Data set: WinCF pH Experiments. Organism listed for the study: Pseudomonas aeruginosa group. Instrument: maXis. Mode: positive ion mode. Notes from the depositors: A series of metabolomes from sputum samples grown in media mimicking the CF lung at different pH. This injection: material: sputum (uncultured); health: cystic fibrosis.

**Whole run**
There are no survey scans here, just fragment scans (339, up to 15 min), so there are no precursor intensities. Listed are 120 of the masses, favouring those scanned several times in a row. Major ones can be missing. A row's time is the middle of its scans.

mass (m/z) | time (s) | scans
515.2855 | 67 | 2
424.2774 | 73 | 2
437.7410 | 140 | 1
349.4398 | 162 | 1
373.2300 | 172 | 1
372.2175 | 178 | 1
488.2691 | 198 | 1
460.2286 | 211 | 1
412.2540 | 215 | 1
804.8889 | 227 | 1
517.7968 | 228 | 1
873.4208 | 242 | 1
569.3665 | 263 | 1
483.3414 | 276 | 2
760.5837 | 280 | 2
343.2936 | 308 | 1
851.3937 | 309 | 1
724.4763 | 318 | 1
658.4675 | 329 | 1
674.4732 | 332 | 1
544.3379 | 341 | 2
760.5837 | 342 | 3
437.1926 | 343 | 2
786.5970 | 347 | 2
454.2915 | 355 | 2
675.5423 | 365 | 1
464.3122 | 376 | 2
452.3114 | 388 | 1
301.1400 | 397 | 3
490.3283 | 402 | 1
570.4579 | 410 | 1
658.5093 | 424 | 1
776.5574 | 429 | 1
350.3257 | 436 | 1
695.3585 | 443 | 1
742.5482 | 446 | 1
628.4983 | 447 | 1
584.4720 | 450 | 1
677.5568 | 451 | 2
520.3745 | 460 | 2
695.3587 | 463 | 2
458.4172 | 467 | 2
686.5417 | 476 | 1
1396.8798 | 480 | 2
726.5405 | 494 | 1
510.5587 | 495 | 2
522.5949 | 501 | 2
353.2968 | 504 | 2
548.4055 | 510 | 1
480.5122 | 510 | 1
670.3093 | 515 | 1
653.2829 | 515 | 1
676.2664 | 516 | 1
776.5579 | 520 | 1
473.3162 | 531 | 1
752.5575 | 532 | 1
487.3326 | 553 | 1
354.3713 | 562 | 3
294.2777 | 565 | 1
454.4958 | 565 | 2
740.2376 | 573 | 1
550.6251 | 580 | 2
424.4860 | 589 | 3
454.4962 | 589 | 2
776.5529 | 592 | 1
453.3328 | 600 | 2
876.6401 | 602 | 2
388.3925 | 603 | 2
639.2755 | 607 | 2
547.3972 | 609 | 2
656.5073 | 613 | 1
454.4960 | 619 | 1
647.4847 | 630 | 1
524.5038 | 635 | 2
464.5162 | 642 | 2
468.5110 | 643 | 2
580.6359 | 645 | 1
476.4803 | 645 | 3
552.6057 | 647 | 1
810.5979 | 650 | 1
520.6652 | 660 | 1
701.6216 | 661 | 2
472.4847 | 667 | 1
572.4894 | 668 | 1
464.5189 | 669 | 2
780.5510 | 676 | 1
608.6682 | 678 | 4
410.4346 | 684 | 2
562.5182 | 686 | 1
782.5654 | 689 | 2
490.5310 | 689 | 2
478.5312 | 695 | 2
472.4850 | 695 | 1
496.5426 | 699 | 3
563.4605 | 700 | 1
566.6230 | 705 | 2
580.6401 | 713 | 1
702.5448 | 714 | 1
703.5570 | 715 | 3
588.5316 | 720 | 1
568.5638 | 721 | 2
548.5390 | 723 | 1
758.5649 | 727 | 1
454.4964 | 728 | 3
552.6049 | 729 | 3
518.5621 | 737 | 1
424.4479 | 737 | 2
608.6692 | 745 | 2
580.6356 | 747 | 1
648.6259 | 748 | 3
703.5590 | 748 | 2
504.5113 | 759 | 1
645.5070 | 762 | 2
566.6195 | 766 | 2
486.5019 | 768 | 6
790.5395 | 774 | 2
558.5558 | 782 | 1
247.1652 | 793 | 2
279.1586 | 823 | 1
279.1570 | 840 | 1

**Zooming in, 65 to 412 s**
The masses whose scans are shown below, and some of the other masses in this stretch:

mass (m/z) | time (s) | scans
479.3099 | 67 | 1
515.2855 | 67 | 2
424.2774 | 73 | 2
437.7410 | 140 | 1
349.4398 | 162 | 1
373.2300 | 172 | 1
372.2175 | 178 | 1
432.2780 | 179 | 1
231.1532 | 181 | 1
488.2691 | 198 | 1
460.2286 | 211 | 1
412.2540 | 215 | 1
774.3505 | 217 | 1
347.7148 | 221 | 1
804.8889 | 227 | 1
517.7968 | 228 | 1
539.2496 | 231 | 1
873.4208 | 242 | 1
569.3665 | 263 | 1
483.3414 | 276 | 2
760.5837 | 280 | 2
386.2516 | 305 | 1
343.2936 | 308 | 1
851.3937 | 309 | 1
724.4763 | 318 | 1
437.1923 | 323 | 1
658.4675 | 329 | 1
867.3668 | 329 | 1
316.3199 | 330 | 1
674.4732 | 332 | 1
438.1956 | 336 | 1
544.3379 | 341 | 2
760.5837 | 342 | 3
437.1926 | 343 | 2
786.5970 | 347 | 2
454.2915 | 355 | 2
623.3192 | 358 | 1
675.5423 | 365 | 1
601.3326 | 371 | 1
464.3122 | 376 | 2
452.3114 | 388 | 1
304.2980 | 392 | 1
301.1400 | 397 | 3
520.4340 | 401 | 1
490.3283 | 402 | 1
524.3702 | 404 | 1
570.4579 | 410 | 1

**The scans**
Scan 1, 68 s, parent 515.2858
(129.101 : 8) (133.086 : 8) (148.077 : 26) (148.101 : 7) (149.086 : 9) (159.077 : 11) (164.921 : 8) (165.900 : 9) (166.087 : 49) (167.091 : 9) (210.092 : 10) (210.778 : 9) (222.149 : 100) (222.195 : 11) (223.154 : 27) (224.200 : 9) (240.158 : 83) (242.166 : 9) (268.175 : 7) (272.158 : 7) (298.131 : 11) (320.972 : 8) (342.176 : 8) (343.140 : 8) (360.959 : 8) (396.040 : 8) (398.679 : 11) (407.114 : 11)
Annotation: Low-mass fragments fit 166.087 C9H12NO2+, 133.086 C6H13O3+.

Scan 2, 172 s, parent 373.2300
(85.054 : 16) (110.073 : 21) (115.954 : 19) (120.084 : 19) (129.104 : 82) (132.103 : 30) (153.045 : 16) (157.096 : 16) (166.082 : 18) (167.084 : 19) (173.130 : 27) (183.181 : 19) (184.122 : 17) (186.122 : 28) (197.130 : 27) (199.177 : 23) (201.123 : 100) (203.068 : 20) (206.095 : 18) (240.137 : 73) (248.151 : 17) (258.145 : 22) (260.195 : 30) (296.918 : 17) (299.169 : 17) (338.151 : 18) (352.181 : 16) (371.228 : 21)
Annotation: Unknown.

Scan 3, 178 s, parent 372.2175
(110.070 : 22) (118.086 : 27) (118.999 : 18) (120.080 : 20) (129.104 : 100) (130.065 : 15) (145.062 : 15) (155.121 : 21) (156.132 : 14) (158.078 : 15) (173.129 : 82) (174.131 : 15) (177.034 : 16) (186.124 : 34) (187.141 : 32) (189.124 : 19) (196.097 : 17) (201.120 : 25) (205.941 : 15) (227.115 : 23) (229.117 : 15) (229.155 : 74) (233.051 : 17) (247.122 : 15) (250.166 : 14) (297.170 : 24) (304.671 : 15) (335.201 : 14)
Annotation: Low-mass fragments fit 130.065 C9H8N+, 118.086 C5H12NO2+.

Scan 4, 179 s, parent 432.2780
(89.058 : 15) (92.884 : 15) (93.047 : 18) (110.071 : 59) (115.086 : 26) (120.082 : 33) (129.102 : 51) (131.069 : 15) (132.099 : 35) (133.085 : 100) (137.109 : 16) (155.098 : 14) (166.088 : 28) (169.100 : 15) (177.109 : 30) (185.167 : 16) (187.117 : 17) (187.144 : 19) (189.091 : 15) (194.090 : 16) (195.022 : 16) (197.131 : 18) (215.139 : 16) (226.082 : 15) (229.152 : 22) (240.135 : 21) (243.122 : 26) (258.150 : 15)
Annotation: Low-mass fragments fit 120.082 C8H10N+, 115.086 C5H11N2O+.

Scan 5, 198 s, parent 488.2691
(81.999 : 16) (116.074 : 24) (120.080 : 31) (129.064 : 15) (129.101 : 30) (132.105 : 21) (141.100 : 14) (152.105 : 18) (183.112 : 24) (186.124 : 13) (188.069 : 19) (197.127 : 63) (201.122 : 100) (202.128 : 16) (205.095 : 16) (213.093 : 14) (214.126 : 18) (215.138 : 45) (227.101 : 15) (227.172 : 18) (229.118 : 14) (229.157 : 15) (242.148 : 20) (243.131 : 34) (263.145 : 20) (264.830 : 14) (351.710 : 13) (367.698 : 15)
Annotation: Low-mass fragments fit 120.080 C8H10N+.

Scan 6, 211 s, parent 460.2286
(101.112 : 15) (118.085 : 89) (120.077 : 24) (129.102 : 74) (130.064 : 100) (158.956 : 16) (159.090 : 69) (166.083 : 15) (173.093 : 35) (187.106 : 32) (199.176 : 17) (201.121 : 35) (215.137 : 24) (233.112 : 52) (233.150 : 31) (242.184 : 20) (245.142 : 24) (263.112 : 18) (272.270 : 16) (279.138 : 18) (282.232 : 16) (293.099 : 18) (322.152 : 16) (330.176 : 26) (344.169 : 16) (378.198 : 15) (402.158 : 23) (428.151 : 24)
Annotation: Low-mass fragments fit 130.064 C9H8N+, 118.085 C5H12NO2+.

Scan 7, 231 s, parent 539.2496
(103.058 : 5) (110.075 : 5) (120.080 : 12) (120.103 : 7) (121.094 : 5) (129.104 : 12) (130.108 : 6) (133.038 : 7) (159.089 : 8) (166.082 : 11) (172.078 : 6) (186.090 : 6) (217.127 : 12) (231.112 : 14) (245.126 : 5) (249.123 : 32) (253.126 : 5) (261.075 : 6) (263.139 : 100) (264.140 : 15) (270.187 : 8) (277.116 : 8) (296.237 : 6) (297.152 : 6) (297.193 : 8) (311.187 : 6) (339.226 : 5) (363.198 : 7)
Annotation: Best ion formula, uncertain: C28H35N4O7+. (p = 0.54).
Peak assignments: 296.237 C21H30N+; 277.116 C14H17N2O4+; 270.187 C18H24NO+; 263.139 C14H19N2O3+; 249.123 C13H17N2O3+; 231.112 C13H15N2O2+; 186.090 C12H12NO+; 166.082 C4H12N3O4+; 120.103 C5H14NO2+; 120.080 C8H10N+

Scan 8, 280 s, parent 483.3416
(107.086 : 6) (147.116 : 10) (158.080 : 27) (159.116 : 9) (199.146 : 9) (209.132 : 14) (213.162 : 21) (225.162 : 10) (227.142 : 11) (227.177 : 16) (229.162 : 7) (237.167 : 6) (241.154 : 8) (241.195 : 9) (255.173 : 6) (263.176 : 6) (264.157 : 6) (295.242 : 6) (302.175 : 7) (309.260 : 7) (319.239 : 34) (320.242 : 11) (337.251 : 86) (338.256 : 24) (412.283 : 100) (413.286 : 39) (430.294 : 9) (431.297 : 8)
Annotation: [M+NH4]+ of C26H43NO6; best candidate, uncertain: glycocholic acid, CC(CCC(=O)NCC(=O)O)C1CCC2C3C(O)CC4CC(O)CCC4(C)C3CC(O)C12C. (p = 0.69). Class: Steroids and steroid derivatives.
Chance of each structure for C26H43NO6 [M+NH4]+: glycocholic acid, CC(CCC(=O)NCC(=O)O)C1CCC2C3C(O)CC4CC(O)CCC4(C)C3CC(O)C12C, p=0.69; glycohyocholic acid, CC(CCC(=O)NCC(=O)O)C1CCC2C3C(O)C(O)C4CC(O)CCC4(C)C3CCC12C, p=0.06; CC(CCC(=O)NCC(=O)O)C1CCC2C3(O)CCC4CC(O)CCC4(C)C3CC(O)C12C, p=0.03; other, p=0.22
Peak assignments: 430.294 C26H40NO4+ (loss of 2 H2O + NH3); 412.283 C26H38NO3+; 337.251 C24H33O+; 319.239 C19H31N2O2+ (loss of C7H16O4); 263.176 C15H23N2O2+; 255.173 C18H23O+; 241.195 C18H25+; 241.154 C12H21N2O3+; 227.142 C16H19O+; 213.162 C16H21+; 209.132 C16H17+; 159.116 C12H15+; 147.116 C11H15+; 107.086 C8H11+

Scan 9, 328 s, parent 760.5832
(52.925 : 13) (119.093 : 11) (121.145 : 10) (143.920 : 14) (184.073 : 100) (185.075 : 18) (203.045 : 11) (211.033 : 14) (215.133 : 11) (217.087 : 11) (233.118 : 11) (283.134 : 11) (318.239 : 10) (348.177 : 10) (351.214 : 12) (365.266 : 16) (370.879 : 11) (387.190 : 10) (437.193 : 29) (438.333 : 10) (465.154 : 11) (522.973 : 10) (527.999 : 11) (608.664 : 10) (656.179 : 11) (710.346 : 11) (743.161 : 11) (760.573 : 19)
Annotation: Lipid: PC 34:1 (C42H82NO8P, [M+H]+).
Peak assignments: 438.333 C22H49NO5P+; 387.190 C19H32O6P+; 365.266 C22H37O4+; 351.214 C20H31O5+; 348.177 C12H31NO8P+; 233.118 C14H17O3+; 217.087 C16H11N+•; 184.073 C5H15NO4P+

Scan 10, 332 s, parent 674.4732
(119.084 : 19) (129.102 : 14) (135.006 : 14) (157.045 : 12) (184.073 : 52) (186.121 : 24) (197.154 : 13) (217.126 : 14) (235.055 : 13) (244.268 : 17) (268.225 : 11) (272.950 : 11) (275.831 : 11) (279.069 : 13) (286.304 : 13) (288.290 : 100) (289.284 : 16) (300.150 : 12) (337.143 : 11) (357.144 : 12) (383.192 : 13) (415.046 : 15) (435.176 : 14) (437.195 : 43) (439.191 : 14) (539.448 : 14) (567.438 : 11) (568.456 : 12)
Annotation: Level 3: PC 28:2 | C36H68NO8P | [M+H]+.
Peak assignments: 567.438 C30H64O7P+ (loss of C6H5NO); 357.144 C17H26O6P+; 288.290 C17H38NO2+; 197.154 C12H21O2+; 184.073 C5H15NO4P+

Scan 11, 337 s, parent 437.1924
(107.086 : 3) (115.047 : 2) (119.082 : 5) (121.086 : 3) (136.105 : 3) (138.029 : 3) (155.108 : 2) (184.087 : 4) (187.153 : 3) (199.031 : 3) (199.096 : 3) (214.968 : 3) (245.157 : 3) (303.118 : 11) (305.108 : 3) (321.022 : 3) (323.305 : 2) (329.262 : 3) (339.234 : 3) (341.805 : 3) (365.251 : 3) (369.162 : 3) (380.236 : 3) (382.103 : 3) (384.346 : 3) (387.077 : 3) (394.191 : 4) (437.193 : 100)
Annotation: Best ion formula, uncertain: C24H30NaO6+. This scan alone may not settle the call.

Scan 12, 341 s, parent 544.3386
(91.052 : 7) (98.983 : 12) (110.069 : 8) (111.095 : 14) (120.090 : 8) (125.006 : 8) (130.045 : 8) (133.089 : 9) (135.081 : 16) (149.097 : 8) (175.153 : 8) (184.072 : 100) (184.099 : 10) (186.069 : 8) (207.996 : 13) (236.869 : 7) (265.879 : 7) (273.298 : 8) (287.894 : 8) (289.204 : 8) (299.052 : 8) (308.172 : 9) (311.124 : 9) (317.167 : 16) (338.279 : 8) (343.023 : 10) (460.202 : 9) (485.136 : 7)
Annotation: Best ion formula, uncertain: C28H51NO7P+. (p = 0.90).
Peak assignments: 311.124 C12H24O7P+; 184.072 C5H15NO4P+; 135.081 C9H11O+

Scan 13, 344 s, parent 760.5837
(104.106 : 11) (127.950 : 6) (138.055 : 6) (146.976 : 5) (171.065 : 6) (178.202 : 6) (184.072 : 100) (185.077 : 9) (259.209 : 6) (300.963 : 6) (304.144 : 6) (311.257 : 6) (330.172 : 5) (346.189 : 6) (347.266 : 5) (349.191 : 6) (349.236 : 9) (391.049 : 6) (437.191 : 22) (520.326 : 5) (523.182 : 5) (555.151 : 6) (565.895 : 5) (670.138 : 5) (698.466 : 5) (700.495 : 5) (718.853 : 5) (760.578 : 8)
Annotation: Likely the lipid PC 34:1 (C42H82NO8P, [M+H]+). (p = 0.74).
Peak assignments: 760.578 precursor; 349.236 C21H33O4+; 349.191 C20H30O3P+; 330.172 C19H24NO4+; 311.257 C19H35O3+; 184.072 C5H15NO4P+; 171.065 C8H11O4+; 138.055 C7H8NO2+; 104.106 C5H14NO+

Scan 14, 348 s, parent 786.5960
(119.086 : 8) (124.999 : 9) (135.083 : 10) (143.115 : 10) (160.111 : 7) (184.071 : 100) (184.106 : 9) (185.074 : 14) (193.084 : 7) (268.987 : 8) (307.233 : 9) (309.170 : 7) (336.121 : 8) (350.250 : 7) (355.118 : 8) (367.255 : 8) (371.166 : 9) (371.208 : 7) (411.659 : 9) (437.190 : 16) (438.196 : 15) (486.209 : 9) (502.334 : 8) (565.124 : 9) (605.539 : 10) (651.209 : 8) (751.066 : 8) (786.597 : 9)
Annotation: Fragments are those of a phosphatidylcholine. Mass fits PC 36:2, C44H84NO8P, as [M+H]+.
Peak assignments: 786.597 precursor; 309.170 C17H25O5+; 160.111 C11H14N+; 124.999 C2H6O4P+; 119.086 C9H11+

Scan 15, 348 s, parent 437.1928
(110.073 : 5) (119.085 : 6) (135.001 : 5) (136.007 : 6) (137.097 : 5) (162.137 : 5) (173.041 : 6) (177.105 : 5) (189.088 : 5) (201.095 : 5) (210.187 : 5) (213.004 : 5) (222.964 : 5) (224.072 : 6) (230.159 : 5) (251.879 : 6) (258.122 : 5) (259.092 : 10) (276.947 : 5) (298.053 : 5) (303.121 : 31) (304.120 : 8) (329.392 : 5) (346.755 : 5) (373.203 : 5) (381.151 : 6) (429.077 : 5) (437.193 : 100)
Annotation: Best ion formula, uncertain: C24H30NaO6+. This scan alone may not settle the call.

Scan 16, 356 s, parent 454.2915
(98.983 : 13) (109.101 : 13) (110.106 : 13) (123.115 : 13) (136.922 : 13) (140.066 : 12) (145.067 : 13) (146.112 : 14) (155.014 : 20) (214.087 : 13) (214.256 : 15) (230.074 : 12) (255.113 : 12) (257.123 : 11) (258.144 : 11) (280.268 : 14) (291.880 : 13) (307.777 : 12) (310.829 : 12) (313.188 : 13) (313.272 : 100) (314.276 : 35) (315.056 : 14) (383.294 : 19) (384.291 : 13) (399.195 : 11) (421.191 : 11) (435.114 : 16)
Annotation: Lipid: LPE 16:0 (C21H44NO7P, [M+H]+).
Peak assignments: 383.294 C19H44O5P+ (loss of C2HNO2); 313.272 C19H37O3+ (loss of C2H8NO4P); 109.101 C8H13+

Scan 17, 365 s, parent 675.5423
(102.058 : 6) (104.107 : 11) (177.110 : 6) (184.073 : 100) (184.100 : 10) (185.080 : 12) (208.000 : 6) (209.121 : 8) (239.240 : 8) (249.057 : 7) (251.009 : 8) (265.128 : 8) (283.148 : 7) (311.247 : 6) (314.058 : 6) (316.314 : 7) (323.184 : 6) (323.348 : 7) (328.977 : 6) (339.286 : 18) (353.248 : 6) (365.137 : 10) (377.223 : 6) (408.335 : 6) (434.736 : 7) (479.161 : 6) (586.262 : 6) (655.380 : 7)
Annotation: SM 32:1;O2, C37H75N2O6P, [M+H]+; sphingomyelin by its class-specific fragments.
Peak assignments: 353.248 C24H33O2+; 208.000 C5H7NO6P+; 184.100 C12H12N2+•; 184.073 C5H15NO4P+; 104.107 C5H14NO+

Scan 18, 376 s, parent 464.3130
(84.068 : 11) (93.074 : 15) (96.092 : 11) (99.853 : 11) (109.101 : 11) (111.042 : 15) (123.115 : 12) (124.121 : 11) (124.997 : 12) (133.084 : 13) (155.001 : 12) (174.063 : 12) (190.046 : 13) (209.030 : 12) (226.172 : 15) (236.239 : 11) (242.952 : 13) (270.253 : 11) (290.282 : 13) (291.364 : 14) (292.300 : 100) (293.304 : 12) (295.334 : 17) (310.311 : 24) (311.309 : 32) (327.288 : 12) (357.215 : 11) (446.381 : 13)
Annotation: Best ion formula, uncertain: C23H47NO6P+. This scan alone may not settle the call.

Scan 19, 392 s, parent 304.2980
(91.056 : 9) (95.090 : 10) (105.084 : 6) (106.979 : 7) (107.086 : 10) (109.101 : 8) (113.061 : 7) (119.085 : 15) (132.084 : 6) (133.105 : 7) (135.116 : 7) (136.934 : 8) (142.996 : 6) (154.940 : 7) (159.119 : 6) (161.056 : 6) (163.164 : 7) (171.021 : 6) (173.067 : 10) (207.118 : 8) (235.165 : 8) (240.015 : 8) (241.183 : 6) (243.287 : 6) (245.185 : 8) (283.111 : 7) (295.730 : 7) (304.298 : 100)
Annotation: Low-mass fragments fit 135.116 C10H15+, 119.085 C9H11+, 109.101 C8H13+.

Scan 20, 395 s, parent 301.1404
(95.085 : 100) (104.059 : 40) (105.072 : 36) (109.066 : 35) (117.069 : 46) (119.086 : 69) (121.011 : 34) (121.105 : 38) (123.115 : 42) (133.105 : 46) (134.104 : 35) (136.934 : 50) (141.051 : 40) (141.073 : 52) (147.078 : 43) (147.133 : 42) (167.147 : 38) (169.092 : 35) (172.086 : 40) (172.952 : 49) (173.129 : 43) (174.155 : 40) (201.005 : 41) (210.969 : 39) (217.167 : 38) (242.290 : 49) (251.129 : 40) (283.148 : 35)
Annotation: Best ion formula, uncertain: C16H22NaO4+. Much of the strong signal is not assigned to this ion.

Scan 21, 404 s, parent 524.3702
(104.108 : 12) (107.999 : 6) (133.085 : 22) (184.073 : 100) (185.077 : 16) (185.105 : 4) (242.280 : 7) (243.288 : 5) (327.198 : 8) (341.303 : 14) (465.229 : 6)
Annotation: [M+H]+ of LPC 18:0, C26H54NO7P (rule-based lipid annotation).
Peak assignments: 341.303 C21H41O3+ (loss of C5H14NO4P); 184.073 C5H15NO4P+; 104.108 C5H14NO+

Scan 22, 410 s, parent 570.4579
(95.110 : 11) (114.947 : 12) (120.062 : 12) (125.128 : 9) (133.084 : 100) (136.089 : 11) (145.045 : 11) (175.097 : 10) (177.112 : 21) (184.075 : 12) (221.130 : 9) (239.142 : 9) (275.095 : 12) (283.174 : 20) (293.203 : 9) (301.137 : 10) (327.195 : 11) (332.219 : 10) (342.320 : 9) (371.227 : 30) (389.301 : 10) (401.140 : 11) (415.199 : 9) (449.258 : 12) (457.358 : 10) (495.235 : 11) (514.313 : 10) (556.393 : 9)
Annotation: Best ion formula, uncertain: C29H64NO9+.

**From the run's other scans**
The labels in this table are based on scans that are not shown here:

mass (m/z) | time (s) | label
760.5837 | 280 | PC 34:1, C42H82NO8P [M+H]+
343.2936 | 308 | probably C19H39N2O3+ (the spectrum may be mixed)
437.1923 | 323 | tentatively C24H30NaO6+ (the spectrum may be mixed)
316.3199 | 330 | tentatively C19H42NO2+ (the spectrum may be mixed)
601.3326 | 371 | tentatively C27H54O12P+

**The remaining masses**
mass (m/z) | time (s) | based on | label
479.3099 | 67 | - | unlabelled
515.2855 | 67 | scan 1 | unlabelled
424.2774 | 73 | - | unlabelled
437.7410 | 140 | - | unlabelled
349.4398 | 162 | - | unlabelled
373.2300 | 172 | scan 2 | unlabelled
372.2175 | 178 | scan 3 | unlabelled
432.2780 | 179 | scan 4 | unlabelled
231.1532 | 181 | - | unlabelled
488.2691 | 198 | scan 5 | unlabelled
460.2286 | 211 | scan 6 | unlabelled
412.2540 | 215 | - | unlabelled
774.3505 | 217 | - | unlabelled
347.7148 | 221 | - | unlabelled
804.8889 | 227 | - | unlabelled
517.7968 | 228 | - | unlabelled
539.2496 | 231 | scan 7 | tentatively C28H35N4O7+
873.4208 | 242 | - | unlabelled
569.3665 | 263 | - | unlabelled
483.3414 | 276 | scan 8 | tentatively glycocholic acid, C26H43NO6 [M+NH4]+
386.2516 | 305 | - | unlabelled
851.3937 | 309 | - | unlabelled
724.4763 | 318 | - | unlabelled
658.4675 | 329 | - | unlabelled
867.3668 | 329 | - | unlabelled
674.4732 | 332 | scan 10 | PC 28:2, C36H68NO8P [M+H]+
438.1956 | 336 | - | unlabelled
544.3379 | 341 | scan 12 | tentatively C28H51NO7P+
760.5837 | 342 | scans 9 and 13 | PC 34:1, C42H82NO8P [M+H]+
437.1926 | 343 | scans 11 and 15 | tentatively C24H30NaO6+
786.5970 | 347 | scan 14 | PC 36:2, C44H84NO8P [M+H]+
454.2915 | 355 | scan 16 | LPE 16:0, C21H44NO7P [M+H]+
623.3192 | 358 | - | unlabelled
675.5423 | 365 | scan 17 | SM 32:1;O2, C37H75N2O6P [M+H]+
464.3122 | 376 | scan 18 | tentatively C23H47NO6P+
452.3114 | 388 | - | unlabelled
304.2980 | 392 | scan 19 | unlabelled
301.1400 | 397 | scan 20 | tentatively C16H22NaO4+ (the spectrum may be mixed)
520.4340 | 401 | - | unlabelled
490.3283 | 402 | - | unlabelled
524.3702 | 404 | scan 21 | LPC 18:0, C26H54NO7P [M+H]+
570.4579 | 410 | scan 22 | tentatively C29H64NO9+